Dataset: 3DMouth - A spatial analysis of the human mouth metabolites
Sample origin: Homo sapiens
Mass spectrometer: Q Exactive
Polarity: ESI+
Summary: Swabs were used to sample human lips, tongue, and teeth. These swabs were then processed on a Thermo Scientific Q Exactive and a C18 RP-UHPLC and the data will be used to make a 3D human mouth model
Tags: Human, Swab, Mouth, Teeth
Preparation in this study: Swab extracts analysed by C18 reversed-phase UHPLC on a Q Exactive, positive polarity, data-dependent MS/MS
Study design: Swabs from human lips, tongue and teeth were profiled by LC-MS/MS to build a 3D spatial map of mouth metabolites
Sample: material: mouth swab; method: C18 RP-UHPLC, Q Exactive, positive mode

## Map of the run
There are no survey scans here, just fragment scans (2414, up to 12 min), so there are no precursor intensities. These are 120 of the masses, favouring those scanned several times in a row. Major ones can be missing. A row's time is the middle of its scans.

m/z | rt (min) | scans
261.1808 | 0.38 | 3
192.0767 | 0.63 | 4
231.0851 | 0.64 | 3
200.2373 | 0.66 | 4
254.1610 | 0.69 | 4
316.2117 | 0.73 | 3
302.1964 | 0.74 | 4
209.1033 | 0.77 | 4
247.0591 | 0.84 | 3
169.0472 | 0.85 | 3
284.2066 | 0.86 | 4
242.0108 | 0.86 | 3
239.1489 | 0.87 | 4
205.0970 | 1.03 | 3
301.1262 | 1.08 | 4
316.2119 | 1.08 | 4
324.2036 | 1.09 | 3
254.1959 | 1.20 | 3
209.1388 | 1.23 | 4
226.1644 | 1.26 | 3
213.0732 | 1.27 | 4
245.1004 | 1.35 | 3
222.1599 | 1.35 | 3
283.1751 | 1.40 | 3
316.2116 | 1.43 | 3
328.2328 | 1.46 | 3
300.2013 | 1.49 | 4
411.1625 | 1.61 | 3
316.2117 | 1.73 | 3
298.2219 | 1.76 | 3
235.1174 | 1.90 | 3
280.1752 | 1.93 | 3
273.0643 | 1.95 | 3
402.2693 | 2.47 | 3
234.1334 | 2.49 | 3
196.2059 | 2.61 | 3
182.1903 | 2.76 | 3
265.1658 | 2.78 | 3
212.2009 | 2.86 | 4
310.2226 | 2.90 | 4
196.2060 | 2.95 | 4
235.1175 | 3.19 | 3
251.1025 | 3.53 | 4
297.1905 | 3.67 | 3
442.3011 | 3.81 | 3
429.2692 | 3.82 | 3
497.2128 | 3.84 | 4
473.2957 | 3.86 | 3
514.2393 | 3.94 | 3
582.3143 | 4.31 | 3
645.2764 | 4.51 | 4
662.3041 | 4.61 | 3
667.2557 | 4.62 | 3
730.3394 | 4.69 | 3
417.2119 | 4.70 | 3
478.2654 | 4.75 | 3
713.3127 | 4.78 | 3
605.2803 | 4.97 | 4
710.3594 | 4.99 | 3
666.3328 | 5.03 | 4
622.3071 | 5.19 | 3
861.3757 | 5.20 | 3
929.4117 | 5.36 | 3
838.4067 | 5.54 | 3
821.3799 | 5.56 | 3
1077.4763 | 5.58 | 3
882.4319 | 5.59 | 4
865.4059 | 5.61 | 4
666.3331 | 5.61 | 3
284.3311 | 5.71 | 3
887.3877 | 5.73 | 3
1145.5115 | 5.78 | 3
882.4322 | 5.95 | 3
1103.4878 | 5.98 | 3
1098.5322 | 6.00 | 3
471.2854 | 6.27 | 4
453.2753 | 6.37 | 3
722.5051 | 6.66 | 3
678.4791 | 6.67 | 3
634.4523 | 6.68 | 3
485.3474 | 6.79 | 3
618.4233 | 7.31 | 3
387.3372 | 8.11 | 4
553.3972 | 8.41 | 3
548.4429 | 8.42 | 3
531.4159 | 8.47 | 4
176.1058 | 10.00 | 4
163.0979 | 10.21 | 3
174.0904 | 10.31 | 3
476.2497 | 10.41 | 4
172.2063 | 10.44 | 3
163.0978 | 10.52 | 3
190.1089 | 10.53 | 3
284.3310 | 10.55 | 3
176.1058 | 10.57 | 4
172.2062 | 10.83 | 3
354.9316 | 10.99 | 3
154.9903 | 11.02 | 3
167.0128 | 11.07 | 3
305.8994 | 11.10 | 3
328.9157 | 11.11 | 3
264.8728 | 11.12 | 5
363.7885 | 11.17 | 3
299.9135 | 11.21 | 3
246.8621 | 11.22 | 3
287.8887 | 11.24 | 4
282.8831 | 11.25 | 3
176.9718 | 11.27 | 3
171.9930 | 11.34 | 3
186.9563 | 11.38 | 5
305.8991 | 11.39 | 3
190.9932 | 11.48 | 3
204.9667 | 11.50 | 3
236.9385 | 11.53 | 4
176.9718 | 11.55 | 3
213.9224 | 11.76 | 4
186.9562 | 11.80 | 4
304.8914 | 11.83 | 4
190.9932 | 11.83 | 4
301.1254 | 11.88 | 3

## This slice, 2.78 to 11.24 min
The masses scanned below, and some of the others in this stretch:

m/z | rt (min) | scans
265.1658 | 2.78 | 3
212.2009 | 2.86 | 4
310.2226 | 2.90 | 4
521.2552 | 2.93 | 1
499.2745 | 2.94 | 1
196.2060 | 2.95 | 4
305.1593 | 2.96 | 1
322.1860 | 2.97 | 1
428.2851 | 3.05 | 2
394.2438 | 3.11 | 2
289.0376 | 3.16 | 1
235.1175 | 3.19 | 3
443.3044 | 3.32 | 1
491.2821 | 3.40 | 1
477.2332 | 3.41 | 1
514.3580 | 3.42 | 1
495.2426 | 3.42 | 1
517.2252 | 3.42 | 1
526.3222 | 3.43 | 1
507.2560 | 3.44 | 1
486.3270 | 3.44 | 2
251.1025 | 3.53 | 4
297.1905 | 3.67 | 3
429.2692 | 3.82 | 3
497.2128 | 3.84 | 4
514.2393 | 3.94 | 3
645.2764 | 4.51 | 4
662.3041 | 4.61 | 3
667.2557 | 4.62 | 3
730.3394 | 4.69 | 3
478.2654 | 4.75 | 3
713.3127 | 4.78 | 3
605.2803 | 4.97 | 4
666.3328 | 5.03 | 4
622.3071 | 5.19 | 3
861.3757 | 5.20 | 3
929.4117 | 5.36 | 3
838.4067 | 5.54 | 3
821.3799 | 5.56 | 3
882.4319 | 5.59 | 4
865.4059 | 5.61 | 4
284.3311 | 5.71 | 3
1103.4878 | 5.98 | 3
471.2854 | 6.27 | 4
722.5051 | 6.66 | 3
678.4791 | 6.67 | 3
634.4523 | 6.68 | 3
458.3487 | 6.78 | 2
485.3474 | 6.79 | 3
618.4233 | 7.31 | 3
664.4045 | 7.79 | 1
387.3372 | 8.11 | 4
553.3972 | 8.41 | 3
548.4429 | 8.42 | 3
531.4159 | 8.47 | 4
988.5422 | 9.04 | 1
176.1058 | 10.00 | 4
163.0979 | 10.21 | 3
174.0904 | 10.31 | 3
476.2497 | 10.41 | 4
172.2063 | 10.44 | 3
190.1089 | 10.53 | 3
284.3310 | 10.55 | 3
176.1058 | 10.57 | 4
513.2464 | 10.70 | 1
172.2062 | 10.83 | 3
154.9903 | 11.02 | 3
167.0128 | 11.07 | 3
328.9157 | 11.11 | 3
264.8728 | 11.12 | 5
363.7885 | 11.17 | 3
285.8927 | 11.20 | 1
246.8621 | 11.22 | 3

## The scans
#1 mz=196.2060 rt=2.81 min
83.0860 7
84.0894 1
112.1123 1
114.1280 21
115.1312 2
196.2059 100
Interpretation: Likely N,N-Dicyclohexylmethylamine, CN(C1CCCCC1)C1CCCCC1 (C13H25N, [M+H]+). Estimated probability 0.88. Class: Organonitrogen compounds.
Chance of each structure for C13H25N [M+H]+:
  N,N-Dicyclohexylmethylamine, CN(C1CCCCC1)C1CCCCC1 88%
  N-hept-6-enylcyclohexanamine, C=CCCCCCNC1CCCCC1 5%
  something else 7%
Fragment ions:
  196.2059: precursor
  114.1280: C7H16N+ from *N(C)C1CCCCC1
  83.0860: C6H11+ from *C1CCCCC1

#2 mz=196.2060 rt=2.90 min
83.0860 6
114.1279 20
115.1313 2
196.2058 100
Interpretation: Likely N,N-Dicyclohexylmethylamine, CN(C1CCCCC1)C1CCCCC1 (C13H25N, [M+H]+). Estimated probability 0.88. Class: Organonitrogen compounds.
Chance of each structure for C13H25N [M+H]+:
  N,N-Dicyclohexylmethylamine, CN(C1CCCCC1)C1CCCCC1 88%
  N-hept-6-enylcyclohexanamine, C=CCCCCCNC1CCCCC1 5%
  something else 7%
Fragment ions:
  196.2058: precursor
  114.1279: C7H16N+ from *N(C)C1CCCCC1
  83.0860: C6H11+ from *C1CCCCC1

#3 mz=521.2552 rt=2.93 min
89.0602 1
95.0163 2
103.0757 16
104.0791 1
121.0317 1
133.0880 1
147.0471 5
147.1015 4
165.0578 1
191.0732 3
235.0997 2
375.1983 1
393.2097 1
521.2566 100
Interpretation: Ion C22H42NaO12+, likely [M+Na]+ of C22H42O12; structure open. This ion alone may not settle the call. Estimated probability 0.90.
Fragment ions:
  521.2566: precursor
  375.1983: C16H32NaO8+
  235.0997: C13H15O4+
  147.1015: C7H15O3+
  103.0757: C5H11O2+
  89.0602: C4H9O2+

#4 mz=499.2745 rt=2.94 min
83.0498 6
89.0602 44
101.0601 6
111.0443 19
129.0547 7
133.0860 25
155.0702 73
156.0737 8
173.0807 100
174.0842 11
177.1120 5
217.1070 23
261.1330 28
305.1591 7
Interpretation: Comes out with scan 3, and together they fit one molecule, C22H42O12, as [M+Na]+ there and [M+H]+ here. Tentatively O=C(O)CCCCC(=O)OCCOCCOCCOCCOCCOCCOCCOCCO or a related isomer (C22H42O12, [M+H]+). Estimated probability 0.51.
Chance of each structure for C22H42O12 [M+H]+:
  O=C(O)CCCCC(=O)OCCOCCOCCOCCOCCOCCOCCOCCO 40%
  O=C(CCCCC(=O)OCCOCCOCCOCCO)OCCOCCOCCOCCO 4%
  something else 56%
Fragment ions:
  305.1591: C14H25O7+
  261.1330: C12H21O6+
  217.1070: C10H17O5+
  177.1120: C8H17O4+
  129.0547: C6H9O3+
  111.0443: C6H7O2+
  101.0601: C5H9O2+
  89.0602: C4H9O2+
  83.0498: C5H7O+

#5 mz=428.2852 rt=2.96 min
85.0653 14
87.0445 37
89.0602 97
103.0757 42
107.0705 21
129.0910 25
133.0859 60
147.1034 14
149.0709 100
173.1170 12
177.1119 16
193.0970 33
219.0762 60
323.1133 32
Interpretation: Tentative composition C19H42NO9+. Estimated probability 0.89.
Fragment ions:
  177.1119: C8H17O4+
  173.1170: C9H17O3+
  147.1034: C7H15O3+
  129.0910: C7H13O2+
  107.0705: C4H11O3+
  103.0757: C5H11O2+
  89.0602: C4H9O2+
  87.0445: C4H7O2+
  85.0653: C5H9O+

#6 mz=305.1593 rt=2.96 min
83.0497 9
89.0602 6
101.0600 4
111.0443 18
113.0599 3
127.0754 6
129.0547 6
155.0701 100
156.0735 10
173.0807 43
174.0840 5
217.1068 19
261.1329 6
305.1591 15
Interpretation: Ion C14H25O7+, likely [M+H]+ of C14H24O7; structure open. Estimated probability 0.87.
Chance of each structure:
  1,4,7,10,13-pentaoxacyclononadecane-14,19-dione, O=C1CCCCC(=O)OCCOCCOCCOCCO1 as [M+H]+ 37%
  bis[2-(2-hydroxyethoxy)ethyl] hexanedioate, O=C(CCCCC(=O)OCCOCCO)OCCOCCO as [M+H-H2O]+ 8%
  something else 55%
Fragment ions:
  305.1591: precursor
  261.1329: C12H21O6+ loss of C2H4O
  217.1068: C10H17O5+ loss of C4H8O2
  129.0547: C6H9O3+
  127.0754: C7H11O2+
  111.0443: C6H7O2+
  89.0602: C4H9O2+
  83.0497: C5H7O+

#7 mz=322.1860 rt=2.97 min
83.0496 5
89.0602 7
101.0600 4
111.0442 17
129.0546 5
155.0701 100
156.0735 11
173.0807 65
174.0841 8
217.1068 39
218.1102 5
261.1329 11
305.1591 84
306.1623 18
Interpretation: Elutes with scan 6, and the two masses fit one molecule, C14H24O7, as [M+H]+ there and [M+NH4]+ here. [M+NH4]+ of C14H24O7; best candidate, uncertain: 1,4,7,10,13-pentaoxacyclononadecane-14,19-dione, O=C1CCCCC(=O)OCCOCCOCCOCCO1. Estimated probability 0.52.
Chance of each structure for C14H24O7 [M+NH4]+:
  1,4,7,10,13-pentaoxacyclononadecane-14,19-dione, O=C1CCCCC(=O)OCCOCCOCCOCCO1 52%
  something else 48%
Fragment ions:
  305.1591: C14H25O7+ loss of NH3
  261.1329: C12H21O6+ loss of C2H7NO
  217.1068: C10H17O5+
  129.0546: C6H9O3+
  111.0442: C6H7O2+
  89.0602: C4H9O2+
  83.0496: C5H7O+

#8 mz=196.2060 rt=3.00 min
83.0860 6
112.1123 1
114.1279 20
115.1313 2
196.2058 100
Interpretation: Likely N,N-Dicyclohexylmethylamine, CN(C1CCCCC1)C1CCCCC1 (C13H25N, [M+H]+). Estimated probability 0.88. Class: Organonitrogen compounds.
Chance of each structure for C13H25N [M+H]+:
  N,N-Dicyclohexylmethylamine, CN(C1CCCCC1)C1CCCCC1 88%
  N-hept-6-enylcyclohexanamine, C=CCCCCCNC1CCCCC1 5%
  something else 7%
Fragment ions:
  196.2058: precursor
  114.1279: C7H16N+ from *N(C)C1CCCCC1
  83.0860: C6H11+ from *C1CCCCC1

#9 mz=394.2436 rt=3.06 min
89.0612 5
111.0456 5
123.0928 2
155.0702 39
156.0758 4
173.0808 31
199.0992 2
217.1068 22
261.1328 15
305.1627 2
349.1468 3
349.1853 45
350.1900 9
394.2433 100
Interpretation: Tentative composition C18H36NO8+. This scan alone may not settle the call. Estimated probability 0.77.
Fragment ions:
  394.2433: precursor
  349.1853: C16H29O8+ loss of C2H7N
  261.1328: C12H21O6+
  217.1068: C10H17O5+
  111.0456: C6H7O2+
  89.0612: C4H9O2+

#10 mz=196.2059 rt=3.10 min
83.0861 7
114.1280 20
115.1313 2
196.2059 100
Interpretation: Likely N,N-Dicyclohexylmethylamine, CN(C1CCCCC1)C1CCCCC1 (C13H25N, [M+H]+). Estimated probability 0.88. Class: Organonitrogen compounds.
Chance of each structure for C13H25N [M+H]+:
  N,N-Dicyclohexylmethylamine, CN(C1CCCCC1)C1CCCCC1 88%
  N-hept-6-enylcyclohexanamine, C=CCCCCCNC1CCCCC1 5%
  something else 7%
Fragment ions:
  196.2059: precursor
  114.1280: C7H16N+ from *N(C)C1CCCCC1
  83.0861: C6H11+ from *C1CCCCC1

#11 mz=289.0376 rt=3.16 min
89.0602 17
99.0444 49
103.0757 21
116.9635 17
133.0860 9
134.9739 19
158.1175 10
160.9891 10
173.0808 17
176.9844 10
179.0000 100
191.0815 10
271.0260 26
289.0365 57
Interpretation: Reads as metal adduct ion. Estimated probability 0.61.

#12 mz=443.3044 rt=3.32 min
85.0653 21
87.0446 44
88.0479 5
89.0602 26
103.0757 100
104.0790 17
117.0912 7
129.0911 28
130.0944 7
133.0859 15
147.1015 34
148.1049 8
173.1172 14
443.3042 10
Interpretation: Ion C20H44NO9+, likely [M+NH4]+ of C20H40O9; structure open. Estimated probability 0.91. Class: Organooxygen compounds. What was isolated is the M+1 isotope of that ion.

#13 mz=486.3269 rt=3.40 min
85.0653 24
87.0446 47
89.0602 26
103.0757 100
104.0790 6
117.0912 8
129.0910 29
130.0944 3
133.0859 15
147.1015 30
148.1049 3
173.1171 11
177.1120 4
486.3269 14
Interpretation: [M+NH4]+ of C22H44O10; best candidate, uncertain: C=CCOCCOCCOCCOCCOCCOCCOCCOCCOCCOC. Estimated probability 0.61. Class: Organooxygen compounds.
Chance of each structure for C22H44O10 [M+NH4]+:
  C=CCOCCOCCOCCOCCOCCOCCOCCOCCOCCOC 61%
  something else 39%
Fragment ions:
  486.3269: precursor
  173.1171: C9H17O3+
  147.1015: C7H15O3+
  129.0910: C7H13O2+
  117.0912: C6H13O2+
  103.0757: C5H11O2+
  89.0602: C4H9O2+
  87.0446: C4H7O2+
  85.0653: C5H9O+

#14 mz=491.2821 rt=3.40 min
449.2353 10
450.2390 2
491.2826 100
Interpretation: Elutes with scan 13, and together they fit one molecule, C22H44O10, as [M+NH4]+ there and [M+Na]+ here. The ion is then C22H44NaO10+.
Fragment ions:
  491.2826: precursor
  449.2353: C19H38NaO10+ loss of C3H6

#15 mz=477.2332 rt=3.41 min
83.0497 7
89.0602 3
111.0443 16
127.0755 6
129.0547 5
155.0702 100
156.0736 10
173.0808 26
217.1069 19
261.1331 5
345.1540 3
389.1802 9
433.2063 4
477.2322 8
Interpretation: Ion C22H37O11+, likely [M+H]+ of C22H36O11; structure open. Estimated probability 0.79.
Chance of each structure for C22H36O11 [M+H]+:
  O=C1CCCCC(=O)OCCOCCOC(=O)CCCCC(=O)OCCOCCOCCO1 (in silico) 20%
  something else 80%
Fragment ions:
  477.2322: precursor
  433.2063: C20H33O10+ loss of C2H4O
  389.1802: C18H29O9+ loss of C4H8O2
  261.1331: C12H21O6+
  217.1069: C10H17O5+
  129.0547: C6H9O3+
  127.0755: C7H11O2+
  111.0443: C6H7O2+
  83.0497: C5H7O+

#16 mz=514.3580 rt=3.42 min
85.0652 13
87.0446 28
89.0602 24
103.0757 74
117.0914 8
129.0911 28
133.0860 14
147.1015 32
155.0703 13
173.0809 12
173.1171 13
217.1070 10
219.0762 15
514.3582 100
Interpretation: Low-mass fragments fit 89.0602 C4H9O2+, 87.0446 C4H7O2+. Possible markers: 89.0602 (polyethylene glycol unit). Candidate ion formulas, none certain: C24H52NO10+, score 0.08. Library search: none.

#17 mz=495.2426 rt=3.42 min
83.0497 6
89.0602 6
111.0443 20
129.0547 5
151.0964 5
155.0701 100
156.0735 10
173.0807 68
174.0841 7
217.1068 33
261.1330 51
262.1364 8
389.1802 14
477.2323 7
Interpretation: Tentative composition C22H39O12+. This ion alone may not settle the call. Estimated probability 0.73.
Fragment ions:
  477.2323: C22H37O11+ loss of H2O
  389.1802: C18H29O9+
  261.1330: C12H21O6+
  217.1068: C10H17O5+
  151.0964: C6H15O4+
  129.0547: C6H9O3+
  111.0443: C6H7O2+
  89.0602: C4H9O2+
  83.0497: C5H7O+

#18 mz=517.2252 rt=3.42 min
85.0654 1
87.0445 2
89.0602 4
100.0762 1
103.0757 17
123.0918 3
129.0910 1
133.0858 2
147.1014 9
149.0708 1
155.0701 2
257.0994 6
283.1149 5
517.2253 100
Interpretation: Low-mass fragments fit 89.0602 C4H9O2+, 87.0445 C4H7O2+. Possible markers: 89.0602 (polyethylene glycol unit). No formula scored well. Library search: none.

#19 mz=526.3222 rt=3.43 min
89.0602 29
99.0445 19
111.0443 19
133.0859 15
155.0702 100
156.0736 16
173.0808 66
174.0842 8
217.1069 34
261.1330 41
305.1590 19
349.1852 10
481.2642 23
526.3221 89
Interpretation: Tentative composition C24H48NO11+. Estimated probability 0.53.
Fragment ions:
  526.3221: precursor
  481.2642: C22H41O11+ loss of C2H7N
  349.1852: C16H29O8+
  305.1590: C14H25O7+
  261.1330: C12H21O6+
  217.1069: C10H17O5+
  111.0443: C6H7O2+
  99.0445: C5H7O2+
  89.0602: C4H9O2+

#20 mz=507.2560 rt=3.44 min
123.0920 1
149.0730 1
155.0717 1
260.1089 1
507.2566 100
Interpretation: Elutes with scan 13, and together they fit one molecule, C22H44O10, as [M+NH4]+ there and [M+K]+ here. That would make the ion C22H44KO10+.

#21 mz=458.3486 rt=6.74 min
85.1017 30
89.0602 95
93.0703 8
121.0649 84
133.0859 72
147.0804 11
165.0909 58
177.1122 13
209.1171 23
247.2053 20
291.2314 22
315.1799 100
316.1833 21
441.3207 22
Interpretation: Ion C25H48NO6+, likely [M+NH4]+ of C25H44O6; structure open. Estimated probability 0.99.
Chance of each structure for C25H44O6 [M+NH4]+:
  CCCCCCC(C)(C)c1ccc(OCCOCCOCCOCCOCCO)cc1 28%
  CCCCCCCCCc1ccc(OCCOCCOCCOCCOCCO)cc1 14%
  something else 58%
Fragment ions:
  441.3207: C25H45O6+ loss of NH3
  315.1799: C16H27O6+
  247.2053: C17H27O+
  209.1171: C12H17O3+
  165.0909: C10H13O2+
  147.0804: C10H11O+
  121.0649: C8H9O+
  93.0703: C7H9+
  85.1017: C6H13+

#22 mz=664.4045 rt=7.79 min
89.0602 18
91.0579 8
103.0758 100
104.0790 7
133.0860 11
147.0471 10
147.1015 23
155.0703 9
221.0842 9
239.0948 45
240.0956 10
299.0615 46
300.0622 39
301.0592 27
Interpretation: Tentative composition C29H62NO15+. This spectrum alone may not be enough to confirm it. Estimated probability 0.56.
Fragment ions:
  299.0615: C9H15O11+
  147.1015: C7H15O3+
  103.0758: C5H11O2+
  89.0602: C4H9O2+

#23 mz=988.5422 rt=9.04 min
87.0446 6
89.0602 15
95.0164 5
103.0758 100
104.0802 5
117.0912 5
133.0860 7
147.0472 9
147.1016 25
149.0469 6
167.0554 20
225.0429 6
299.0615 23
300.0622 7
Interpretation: Low-mass fragments fit 89.0602 C4H9O2+, 87.0446 C4H7O2+. No formula scored well. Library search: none.

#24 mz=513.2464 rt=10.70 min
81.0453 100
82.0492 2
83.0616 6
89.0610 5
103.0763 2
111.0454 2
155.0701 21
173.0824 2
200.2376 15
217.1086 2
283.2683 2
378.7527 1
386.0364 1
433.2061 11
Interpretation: Low-mass fragments fit 83.0616 C4H7N2+, 81.0453 C4H5N2+. No formula scored well. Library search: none.

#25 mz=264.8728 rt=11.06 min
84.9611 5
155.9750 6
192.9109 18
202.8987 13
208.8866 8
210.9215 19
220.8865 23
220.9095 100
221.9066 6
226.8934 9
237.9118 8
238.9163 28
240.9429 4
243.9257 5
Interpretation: Reads as inorganic or metal-containing ion. This scan alone may not settle the call. Estimated probability 0.78.

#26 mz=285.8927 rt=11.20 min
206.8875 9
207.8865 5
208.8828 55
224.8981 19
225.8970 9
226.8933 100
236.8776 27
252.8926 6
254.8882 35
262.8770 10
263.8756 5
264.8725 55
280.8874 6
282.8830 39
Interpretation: Reads as inorganic or metal-containing ion. Estimated probability 0.80.

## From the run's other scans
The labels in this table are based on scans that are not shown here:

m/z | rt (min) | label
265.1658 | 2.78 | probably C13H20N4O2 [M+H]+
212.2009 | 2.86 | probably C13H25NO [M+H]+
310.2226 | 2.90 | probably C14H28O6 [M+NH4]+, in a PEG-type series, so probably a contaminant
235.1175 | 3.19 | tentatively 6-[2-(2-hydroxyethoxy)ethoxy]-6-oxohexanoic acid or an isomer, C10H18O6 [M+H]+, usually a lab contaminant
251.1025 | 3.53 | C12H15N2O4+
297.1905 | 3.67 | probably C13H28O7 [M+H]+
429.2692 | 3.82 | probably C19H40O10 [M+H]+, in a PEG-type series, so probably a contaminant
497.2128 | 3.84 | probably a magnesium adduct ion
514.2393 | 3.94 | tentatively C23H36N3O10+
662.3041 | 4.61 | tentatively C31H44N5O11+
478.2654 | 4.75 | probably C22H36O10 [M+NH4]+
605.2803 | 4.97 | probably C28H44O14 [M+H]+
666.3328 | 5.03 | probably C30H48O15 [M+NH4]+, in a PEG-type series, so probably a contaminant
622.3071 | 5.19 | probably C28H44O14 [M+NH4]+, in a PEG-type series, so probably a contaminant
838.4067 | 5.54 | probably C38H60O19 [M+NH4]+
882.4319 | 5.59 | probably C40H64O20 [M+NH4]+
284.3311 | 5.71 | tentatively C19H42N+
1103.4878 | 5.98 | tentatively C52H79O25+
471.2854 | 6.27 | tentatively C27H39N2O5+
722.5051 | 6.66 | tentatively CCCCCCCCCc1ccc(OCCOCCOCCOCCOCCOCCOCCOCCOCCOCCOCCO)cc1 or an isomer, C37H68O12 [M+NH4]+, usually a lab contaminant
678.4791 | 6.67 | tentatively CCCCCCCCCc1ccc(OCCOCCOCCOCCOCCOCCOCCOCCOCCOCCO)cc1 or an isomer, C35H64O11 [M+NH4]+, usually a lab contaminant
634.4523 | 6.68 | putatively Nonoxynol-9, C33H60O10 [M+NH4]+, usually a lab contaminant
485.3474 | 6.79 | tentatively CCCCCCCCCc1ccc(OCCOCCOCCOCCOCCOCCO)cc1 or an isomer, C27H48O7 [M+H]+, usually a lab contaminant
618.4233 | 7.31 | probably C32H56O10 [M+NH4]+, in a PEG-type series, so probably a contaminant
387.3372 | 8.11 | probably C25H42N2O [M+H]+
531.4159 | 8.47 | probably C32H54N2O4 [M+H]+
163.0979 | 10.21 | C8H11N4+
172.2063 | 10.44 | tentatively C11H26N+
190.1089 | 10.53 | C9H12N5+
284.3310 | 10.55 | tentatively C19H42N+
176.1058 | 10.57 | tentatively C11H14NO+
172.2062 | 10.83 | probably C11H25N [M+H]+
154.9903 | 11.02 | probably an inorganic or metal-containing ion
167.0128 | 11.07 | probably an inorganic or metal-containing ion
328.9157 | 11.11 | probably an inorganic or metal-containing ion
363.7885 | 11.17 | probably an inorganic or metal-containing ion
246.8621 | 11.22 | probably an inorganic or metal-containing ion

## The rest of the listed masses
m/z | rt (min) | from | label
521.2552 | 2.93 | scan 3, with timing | probably [M+Na]+ of the molecule that gives 499.2745 (tentatively O=C(O)CCCCC(=O)OCCOCCOCCOCCOCCOCCOCCOCCO or an isomer), usually a lab contaminant
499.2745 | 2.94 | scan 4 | tentatively O=C(O)CCCCC(=O)OCCOCCOCCOCCOCCOCCOCCOCCO or an isomer, C22H42O12 [M+H]+, usually a lab contaminant
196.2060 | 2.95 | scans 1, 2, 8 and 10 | likely N,N-Dicyclohexylmethylamine, C13H25N [M+H]+, usually a lab contaminant
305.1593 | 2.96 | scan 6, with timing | probably [M+H]+ of the molecule that gives 322.1860 (C14H24O7), usually a lab contaminant
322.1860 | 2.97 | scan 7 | tentatively 1,4,7,10,13-pentaoxacyclononadecane-14,19-dione, C14H24O7 [M+NH4]+, usually a lab contaminant
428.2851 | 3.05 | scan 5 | tentatively C19H42NO9+
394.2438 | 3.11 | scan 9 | tentatively C18H36NO8+, in a PEG-type series, so probably a contaminant
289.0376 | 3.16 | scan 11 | probably a metal adduct ion
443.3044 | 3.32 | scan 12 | perhaps an isotope peak of C20H44NO9+
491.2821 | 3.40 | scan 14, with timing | probably [M+Na]+ of the molecule that gives 486.3270 (tentatively C=CCOCCOCCOCCOCCOCCOCCOCCOCCOCCOC), usually a lab contaminant
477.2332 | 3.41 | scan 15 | probably C22H36O11 [M+H]+
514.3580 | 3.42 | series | probably a PEG-type polymer or detergent, one of a series 44.026 Da apart in neutral mass
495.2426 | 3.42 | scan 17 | tentatively C22H39O12+, in a PEG-type series, so probably a contaminant
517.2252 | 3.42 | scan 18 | unlabelled
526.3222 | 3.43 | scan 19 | tentatively C24H48NO11+, in a PEG-type series, so probably a contaminant
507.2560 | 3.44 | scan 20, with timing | probably [M+K]+ of the molecule that gives 486.3270 (tentatively C=CCOCCOCCOCCOCCOCCOCCOCCOCCOCCOC), usually a lab contaminant
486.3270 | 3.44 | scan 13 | tentatively C=CCOCCOCCOCCOCCOCCOCCOCCOCCOCCOC, C22H44O10 [M+NH4]+, usually a lab contaminant
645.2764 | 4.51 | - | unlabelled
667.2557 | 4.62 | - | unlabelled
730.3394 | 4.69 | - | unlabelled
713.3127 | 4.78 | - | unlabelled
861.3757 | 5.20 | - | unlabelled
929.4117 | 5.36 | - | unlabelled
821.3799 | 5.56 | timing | probably [M+H]+ of the molecule that gives 838.4067 (C38H60O19)
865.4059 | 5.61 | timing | probably [M+H]+ of the molecule that gives 882.4319 (C40H64O20)
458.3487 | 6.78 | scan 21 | probably C25H44O6 [M+NH4]+, in a PEG-type series, so probably a contaminant
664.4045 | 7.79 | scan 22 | tentatively C29H62NO15+
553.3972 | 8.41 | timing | probably [M+Na]+ of the molecule that gives 531.4159 (C32H54N2O4)
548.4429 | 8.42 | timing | probably [M+NH4]+ of the molecule that gives 531.4159 (C32H54N2O4)
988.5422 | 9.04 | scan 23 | unlabelled
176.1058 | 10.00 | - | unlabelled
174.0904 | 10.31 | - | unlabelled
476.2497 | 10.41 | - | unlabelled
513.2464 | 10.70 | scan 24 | unlabelled
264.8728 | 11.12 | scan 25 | probably an inorganic or metal-containing ion
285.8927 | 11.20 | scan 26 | probably an inorganic or metal-containing ion

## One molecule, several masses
- At 2.94 min, 2 masses probably come from one molecule, tentatively O=C(O)CCCCC(=O)OCCOCCOCCOCCOCCOCCOCCOCCO or an isomer (C22H42O12), usually a lab contaminant: 499.2745 [M+H]+ and 521.2552 [M+Na]+.
- At 2.97 min, 2 masses probably come from one molecule, tentatively 1,4,7,10,13-pentaoxacyclononadecane-14,19-dione (C14H24O7), usually a lab contaminant: 322.1860 [M+NH4]+ and 305.1593 [M+H]+.
- At 3.44 min, 3 masses probably come from one molecule, tentatively C=CCOCCOCCOCCOCCOCCOCCOCCOCCOCCOC (C22H44O10), usually a lab contaminant: 486.3270 [M+NH4]+, 491.2821 [M+Na]+ and 507.2560 [M+K]+.
- At 5.54 min, 2 masses probably come from one molecule, C38H60O19: 838.4067 [M+NH4]+ and 821.3799 [M+H]+.
- At 5.59 min, 2 masses probably come from one molecule, C40H64O20: 882.4319 [M+NH4]+ and 865.4059 [M+H]+.
- At 8.47 min, 3 masses probably come from one molecule, C32H54N2O4: 531.4159 [M+H]+, 553.3972 [M+Na]+ and 548.4429 [M+NH4]+.